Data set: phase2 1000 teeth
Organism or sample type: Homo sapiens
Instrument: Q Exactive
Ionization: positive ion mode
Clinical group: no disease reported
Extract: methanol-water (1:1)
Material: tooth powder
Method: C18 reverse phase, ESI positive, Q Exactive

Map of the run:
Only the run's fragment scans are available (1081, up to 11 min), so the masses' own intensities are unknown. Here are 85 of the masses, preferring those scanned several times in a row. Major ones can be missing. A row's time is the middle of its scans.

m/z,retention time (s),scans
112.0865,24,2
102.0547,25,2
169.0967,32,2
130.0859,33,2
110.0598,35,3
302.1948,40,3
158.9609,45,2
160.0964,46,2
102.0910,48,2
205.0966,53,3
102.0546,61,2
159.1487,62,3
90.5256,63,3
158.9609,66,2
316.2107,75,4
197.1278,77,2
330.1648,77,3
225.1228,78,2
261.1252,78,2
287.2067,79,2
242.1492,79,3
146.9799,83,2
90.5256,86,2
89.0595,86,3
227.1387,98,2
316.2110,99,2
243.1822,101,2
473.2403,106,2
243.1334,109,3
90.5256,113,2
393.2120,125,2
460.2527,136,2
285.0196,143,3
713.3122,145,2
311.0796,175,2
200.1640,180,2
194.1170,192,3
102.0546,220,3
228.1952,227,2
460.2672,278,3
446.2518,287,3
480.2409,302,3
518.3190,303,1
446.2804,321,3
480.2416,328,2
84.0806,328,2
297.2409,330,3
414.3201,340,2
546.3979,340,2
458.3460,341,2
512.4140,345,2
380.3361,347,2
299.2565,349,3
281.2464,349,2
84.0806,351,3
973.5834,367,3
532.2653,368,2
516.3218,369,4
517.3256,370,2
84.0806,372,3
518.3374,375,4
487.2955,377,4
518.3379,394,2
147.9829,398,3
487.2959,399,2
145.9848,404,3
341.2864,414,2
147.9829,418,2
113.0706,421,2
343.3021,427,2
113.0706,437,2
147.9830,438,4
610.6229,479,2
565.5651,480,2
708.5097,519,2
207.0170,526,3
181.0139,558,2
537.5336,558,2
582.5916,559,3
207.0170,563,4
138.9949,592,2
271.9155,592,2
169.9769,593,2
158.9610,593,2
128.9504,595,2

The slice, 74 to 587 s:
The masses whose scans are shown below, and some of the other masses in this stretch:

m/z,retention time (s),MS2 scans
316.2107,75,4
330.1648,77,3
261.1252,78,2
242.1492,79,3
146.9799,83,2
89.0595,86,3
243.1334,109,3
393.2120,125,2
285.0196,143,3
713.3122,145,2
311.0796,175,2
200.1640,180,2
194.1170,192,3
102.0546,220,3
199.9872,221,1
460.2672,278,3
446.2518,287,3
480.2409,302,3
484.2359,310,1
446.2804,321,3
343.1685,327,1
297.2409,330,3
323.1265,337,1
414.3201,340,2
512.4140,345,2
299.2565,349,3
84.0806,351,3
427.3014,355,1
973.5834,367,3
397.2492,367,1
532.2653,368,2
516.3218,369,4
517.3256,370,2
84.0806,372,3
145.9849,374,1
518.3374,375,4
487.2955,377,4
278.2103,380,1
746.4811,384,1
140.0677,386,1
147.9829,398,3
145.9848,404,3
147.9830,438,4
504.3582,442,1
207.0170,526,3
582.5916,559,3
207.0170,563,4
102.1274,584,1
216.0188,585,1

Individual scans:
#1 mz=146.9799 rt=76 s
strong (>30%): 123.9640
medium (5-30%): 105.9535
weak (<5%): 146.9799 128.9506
Reads as inorganic or metal-containing ion.

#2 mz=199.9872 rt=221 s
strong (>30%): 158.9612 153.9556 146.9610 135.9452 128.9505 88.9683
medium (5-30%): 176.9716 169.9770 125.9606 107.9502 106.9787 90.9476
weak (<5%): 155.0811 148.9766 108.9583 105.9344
Reads as inorganic or metal-containing ion.

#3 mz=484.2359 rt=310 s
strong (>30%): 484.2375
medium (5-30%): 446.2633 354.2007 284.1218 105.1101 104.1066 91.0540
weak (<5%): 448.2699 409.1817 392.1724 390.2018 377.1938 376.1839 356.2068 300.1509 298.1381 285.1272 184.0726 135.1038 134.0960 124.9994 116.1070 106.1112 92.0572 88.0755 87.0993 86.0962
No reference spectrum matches. Formula: undetermined. By mass alone: 134.0960 C9H12N+, 116.1070 C6H14NO+, 104.1066 C5H14NO+, 91.0540 C7H7+, 88.0755 C4H10NO+. Often a marker: 104.1066 (choline), 91.0540 (benzyl or tropylium); isomers are possible.

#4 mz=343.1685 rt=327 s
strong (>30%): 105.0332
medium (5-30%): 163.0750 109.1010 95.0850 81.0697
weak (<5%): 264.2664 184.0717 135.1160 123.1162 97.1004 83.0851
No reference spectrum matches. Formula candidates: C24H23O2+, score 0.83. If C24H23O2+: assigned ions: 163.0750 C10H11O2+, 123.1162 C9H15+, 109.1010 C8H13+, 105.0332 C7H5O+, 95.0850 C7H11+, 81.0697 C6H9+.

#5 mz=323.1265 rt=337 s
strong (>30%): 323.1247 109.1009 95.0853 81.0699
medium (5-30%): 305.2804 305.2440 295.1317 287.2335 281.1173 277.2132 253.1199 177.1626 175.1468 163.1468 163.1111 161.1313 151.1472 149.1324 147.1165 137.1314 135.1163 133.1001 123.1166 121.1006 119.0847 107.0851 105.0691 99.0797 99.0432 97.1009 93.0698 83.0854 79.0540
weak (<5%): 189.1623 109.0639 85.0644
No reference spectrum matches. Formula candidates: C20H19O4+, score 0.84. Top candidate: [M+H]+ of C20H18O4. If C20H19O4+: assigned ions: 295.1317 C19H19O3+, 281.1173 C18H17O3+, 133.1001 C10H13+, 121.1006 C9H13+, 119.0847 C9H11+, 109.1009 C8H13+, 109.0639 C7H9O+, 107.0851 C8H11+, 105.0691 C8H9+, 99.0797 C6H11O+, 99.0432 C5H7O2+, 95.0853 C7H11+, 93.0698 C7H9+, 85.0644 C5H9O+, 83.0854 C6H11+, 81.0699 C6H9+, 79.0540 C6H7+. Losses from the precursor: CO to 295.1317, C2H2O to 281.1173.

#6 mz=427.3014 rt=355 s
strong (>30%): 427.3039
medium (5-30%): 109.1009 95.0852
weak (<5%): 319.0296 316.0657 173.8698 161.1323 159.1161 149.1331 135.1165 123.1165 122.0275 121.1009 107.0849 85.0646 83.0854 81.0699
Tentative composition C22H44NaO6+. Another ion of the same compound would help confirm this.
Peaks: m/z 81.0699 C6H9+ | m/z 83.0854 C6H11+ | m/z 85.0646 C5H9O+ | m/z 95.0852 C7H11+ | m/z 107.0849 C8H11+ | m/z 109.1009 C8H13+ | m/z 121.1009 C9H13+ | m/z 123.1165 C9H15+ | m/z 135.1165 C10H15+ | m/z 159.1161 C12H15+ | m/z 161.1323 C12H17+ | m/z 427.3039 C22H44NaO6+ (precursor)

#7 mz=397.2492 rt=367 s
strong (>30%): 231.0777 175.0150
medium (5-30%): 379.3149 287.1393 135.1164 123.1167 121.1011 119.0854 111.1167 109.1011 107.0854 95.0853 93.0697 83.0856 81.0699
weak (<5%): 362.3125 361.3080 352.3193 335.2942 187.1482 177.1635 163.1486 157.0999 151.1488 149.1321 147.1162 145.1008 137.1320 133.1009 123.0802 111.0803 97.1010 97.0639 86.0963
Tentative composition C24H38KO2+. Another ion of the same compound would help confirm this.
Peaks: m/z 81.0699 C6H9+ | m/z 83.0856 C6H11+ | m/z 93.0697 C7H9+ | m/z 95.0853 C7H11+ | m/z 97.1010 C7H13+ | m/z 107.0854 C8H11+ | m/z 109.1011 C8H13+ | m/z 111.1167 C8H15+ | m/z 119.0854 C9H11+ | m/z 121.1011 C9H13+ | m/z 123.1167 C9H15+ | m/z 135.1164 C10H15+ | m/z 145.1008 C11H13+ | m/z 175.0150 C8H8KO2+ | m/z 231.0777 C12H16KO2+ | m/z 287.1393 C16H24KO2+

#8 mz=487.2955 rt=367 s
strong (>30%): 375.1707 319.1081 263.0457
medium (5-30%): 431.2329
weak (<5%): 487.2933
Tentatively CC(C)(C)c1cc2c(c(C(C)(C)C)c1)OP(=O)(O)Oc1c(cc(C(C)(C)C)cc1C(C)(C)C)C2 (C29H43O4P, [M+H]+).
Peaks: m/z 263.0457 C13H12O4P+ | m/z 319.1081 C17H20O4P+ | m/z 375.1707 C21H28O4P+ | m/z 431.2329 C25H36O4P+ (loss of C4H8) | m/z 487.2933 C29H44O4P+ (precursor)
Chance of each structure for C29H43O4P [M+H]+: CC(C)(C)c1cc2c(c(C(C)(C)C)c1)OP(=O)(O)Oc1c(cc(C(C)(C)C)cc1C(C)(C)C)C2 0.54 | CC(C)(C)c1ccc2c(C(C)(C)C)c1Cc1c(C(C)(C)C)ccc(c1C(C)(C)C)OP(=O)(O)O2 0.04 | COP1(=O)Oc2c(cc(C(C)(C)C)cc2C(C)(C)C)-c2cc(C(C)(C)C)cc(C(C)(C)C)c2O1 0.04 | CC(C)(C)c1cc2c(c(C(C)(C)C)c1)Cc1c(cc(C(C)(C)C)cc1C(C)(C)C)OP(=O)(O)O2 0.04 | none of these 0.34

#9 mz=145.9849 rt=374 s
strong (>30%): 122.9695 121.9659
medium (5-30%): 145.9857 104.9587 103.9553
Reads as inorganic or metal-containing ion.

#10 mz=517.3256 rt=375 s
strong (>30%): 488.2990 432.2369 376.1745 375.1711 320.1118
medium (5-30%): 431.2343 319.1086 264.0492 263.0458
Tentative composition C29H45N2O6+. Another ion of the same compound would help confirm this.
Peaks: m/z 264.0492 C12H10NO6+ | m/z 320.1118 C16H18NO6+ | m/z 376.1745 C20H26NO6+ | m/z 432.2369 C24H34NO6+ (loss of C5H11N) | m/z 488.2990 C28H42NO6+ (loss of CH3N)

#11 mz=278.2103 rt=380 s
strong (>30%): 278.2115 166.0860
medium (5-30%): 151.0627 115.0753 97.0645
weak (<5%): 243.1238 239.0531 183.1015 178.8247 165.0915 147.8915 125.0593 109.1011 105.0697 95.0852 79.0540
Likely 2-Ethylhexyl 4-(dimethylamino)benzoate, CCCCC(CC)COC(=O)c1ccc(N(C)C)cc1 (C17H27NO2, [M+H]+). Likely class: Benzene and substituted derivatives.
Peaks: m/z 97.0645 C6H9O+ | m/z 115.0753 C6H11O2+ | m/z 151.0627 C8H9NO2+• | m/z 165.0915 C10H13O2+ | m/z 166.0860 C9H12NO2+ (*OC(=O)c1ccc(N(C)C)cc1) | m/z 278.2115 C17H28NO2+ (precursor)
Chance of each structure for C17H27NO2 [M+H]+: 2-Ethylhexyl 4-(dimethylamino)benzoate, CCCCC(CC)COC(=O)c1ccc(N(C)C)cc1 0.89 | none of these 0.11

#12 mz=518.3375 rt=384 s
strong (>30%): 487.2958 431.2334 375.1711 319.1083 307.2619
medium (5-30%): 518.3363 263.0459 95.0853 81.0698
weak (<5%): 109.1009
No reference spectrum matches. Formula candidates: C30H49NO4P+, score 0.41. Losses from the precursor: CH5N to 487.2958. By mass alone: 95.0853 C7H11+, 81.0698 C6H9+.

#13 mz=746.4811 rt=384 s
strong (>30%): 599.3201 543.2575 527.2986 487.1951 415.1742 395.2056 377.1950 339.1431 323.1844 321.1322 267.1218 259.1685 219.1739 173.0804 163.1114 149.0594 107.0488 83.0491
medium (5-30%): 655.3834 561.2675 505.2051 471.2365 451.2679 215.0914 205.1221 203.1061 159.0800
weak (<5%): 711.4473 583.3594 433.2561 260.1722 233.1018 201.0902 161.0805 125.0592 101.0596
Likely formula C42H64O10 ([M+NH4]+, ion C42H68NO10+). Likely class: Benzene and substituted derivatives.
Peaks: m/z 83.0491 C5H7O+ | m/z 101.0596 C5H9O2+ | m/z 107.0488 C7H7O+ | m/z 149.0594 C9H9O2+ | m/z 159.0800 C11H11O+ | m/z 163.1114 C11H15O+ | m/z 173.0804 C8H13O4+ | m/z 203.1061 C13H15O2+ | m/z 205.1221 C13H17O2+ | m/z 215.0914 C10H15O5+ | m/z 219.1739 C15H23O+ | m/z 259.1685 C17H23O2+ | m/z 267.1218 C14H19O5+ | m/z 321.1322 C17H21O6+ | m/z 323.1844 C18H27O5+ | m/z 339.1431 C17H23O7+ | m/z 377.1950 C21H29O6+ | m/z 395.2056 C21H31O7+ | m/z 415.1742 C23H27O7+ | m/z 451.2679 C25H39O7+ | m/z 471.2365 C27H35O7+ | m/z 505.2051 C26H33O10+ | m/z 527.2986 C31H43O7+ | m/z 561.2675 C30H41O10+
Chance of each structure for C42H64O10 [M+NH4]+: CC(C)(C)c1cc(CCC(=O)OCC(CO)(COC(=O)CCO)COC(=O)CCc2cc(C(C)(C)C)c(O)c(C(C)(C)C)c2)cc(C(C)(C)C)c1O (in silico) 0.06 | CC(C)(C)c1cc(CCC(=O)OCC(CO)(COCCC(=O)O)COC(=O)CCc2cc(C(C)(C)C)c(O)c(C(C)(C)C)c2)cc(C(C)(C)C)c1O (in silico) 0.06 | none of these 0.88

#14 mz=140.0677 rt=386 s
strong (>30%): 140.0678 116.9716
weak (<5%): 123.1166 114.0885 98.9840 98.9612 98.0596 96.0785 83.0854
Reads as inorganic or metal-containing ion. This scan alone may not settle the call.

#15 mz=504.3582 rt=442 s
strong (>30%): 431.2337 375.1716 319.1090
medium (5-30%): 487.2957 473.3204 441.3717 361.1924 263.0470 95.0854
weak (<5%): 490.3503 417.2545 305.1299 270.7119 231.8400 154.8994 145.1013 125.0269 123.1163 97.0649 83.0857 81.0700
Tentative composition C30H51NO3P+. Another ion of the same compound would help confirm this. Much of the strong signal is not assigned to this ion.

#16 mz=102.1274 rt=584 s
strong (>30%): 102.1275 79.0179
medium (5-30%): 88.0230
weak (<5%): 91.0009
Ion formula C6H16N+; adduct and structure open.

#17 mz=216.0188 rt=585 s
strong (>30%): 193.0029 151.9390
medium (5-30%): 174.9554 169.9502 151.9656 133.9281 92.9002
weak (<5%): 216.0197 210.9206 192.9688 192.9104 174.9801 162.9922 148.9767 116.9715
Reads as inorganic or metal-containing ion. This scan alone may not settle the call.

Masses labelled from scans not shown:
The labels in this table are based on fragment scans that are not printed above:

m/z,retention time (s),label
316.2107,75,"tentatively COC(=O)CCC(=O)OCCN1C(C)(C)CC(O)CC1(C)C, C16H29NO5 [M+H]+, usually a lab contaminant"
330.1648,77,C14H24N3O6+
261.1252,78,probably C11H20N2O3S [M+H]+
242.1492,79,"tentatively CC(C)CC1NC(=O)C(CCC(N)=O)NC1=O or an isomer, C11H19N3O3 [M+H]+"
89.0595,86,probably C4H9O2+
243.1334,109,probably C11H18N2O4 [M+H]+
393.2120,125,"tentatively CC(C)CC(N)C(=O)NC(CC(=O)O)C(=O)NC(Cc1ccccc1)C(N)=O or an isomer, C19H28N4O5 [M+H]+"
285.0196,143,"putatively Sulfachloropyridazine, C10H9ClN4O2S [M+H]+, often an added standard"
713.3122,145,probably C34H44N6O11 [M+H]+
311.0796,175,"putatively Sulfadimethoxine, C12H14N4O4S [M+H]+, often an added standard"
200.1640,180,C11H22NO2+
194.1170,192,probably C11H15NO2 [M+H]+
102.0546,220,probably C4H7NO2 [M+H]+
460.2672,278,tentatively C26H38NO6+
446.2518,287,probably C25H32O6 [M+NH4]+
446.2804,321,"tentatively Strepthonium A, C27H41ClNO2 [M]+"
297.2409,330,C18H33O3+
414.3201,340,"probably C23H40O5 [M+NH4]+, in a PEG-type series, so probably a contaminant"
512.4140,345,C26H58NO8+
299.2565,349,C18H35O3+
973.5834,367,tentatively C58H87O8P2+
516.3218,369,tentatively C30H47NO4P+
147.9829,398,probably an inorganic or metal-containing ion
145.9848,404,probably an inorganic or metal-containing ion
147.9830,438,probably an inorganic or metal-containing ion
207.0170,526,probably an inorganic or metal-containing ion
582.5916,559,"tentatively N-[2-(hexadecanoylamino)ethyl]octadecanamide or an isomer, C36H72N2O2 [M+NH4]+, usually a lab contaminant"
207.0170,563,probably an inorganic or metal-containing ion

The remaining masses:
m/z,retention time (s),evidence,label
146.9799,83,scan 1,probably an inorganic or metal-containing ion
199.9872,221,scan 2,probably an inorganic or metal-containing ion
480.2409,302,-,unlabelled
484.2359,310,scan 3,unlabelled
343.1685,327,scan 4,unlabelled
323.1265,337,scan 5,unlabelled
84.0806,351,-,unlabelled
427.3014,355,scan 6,tentatively C22H44NaO6+
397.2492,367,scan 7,tentatively C24H38KO2+
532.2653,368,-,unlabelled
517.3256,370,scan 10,tentatively C29H45N2O6+
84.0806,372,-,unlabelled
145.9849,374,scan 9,probably an inorganic or metal-containing ion
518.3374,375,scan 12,unlabelled
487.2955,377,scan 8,"tentatively CC(C)(C)c1cc2c(c(C(C)(C)C)c1)OP(=O)(O)Oc1c(cc(C(C)(C)C)cc1C(C)(C)C)C2, C29H43O4P [M+H]+, usually a lab contaminant"
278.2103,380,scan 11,"likely 2-Ethylhexyl 4-(dimethylamino)benzoate, C17H27NO2 [M+H]+"
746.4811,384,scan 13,probably C42H64O10 [M+NH4]+
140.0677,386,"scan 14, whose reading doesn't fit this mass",unlabelled
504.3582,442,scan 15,tentatively C30H51NO3P+ (the spectrum may be mixed)
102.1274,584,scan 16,probably C6H16N+
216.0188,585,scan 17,probably an inorganic or metal-containing ion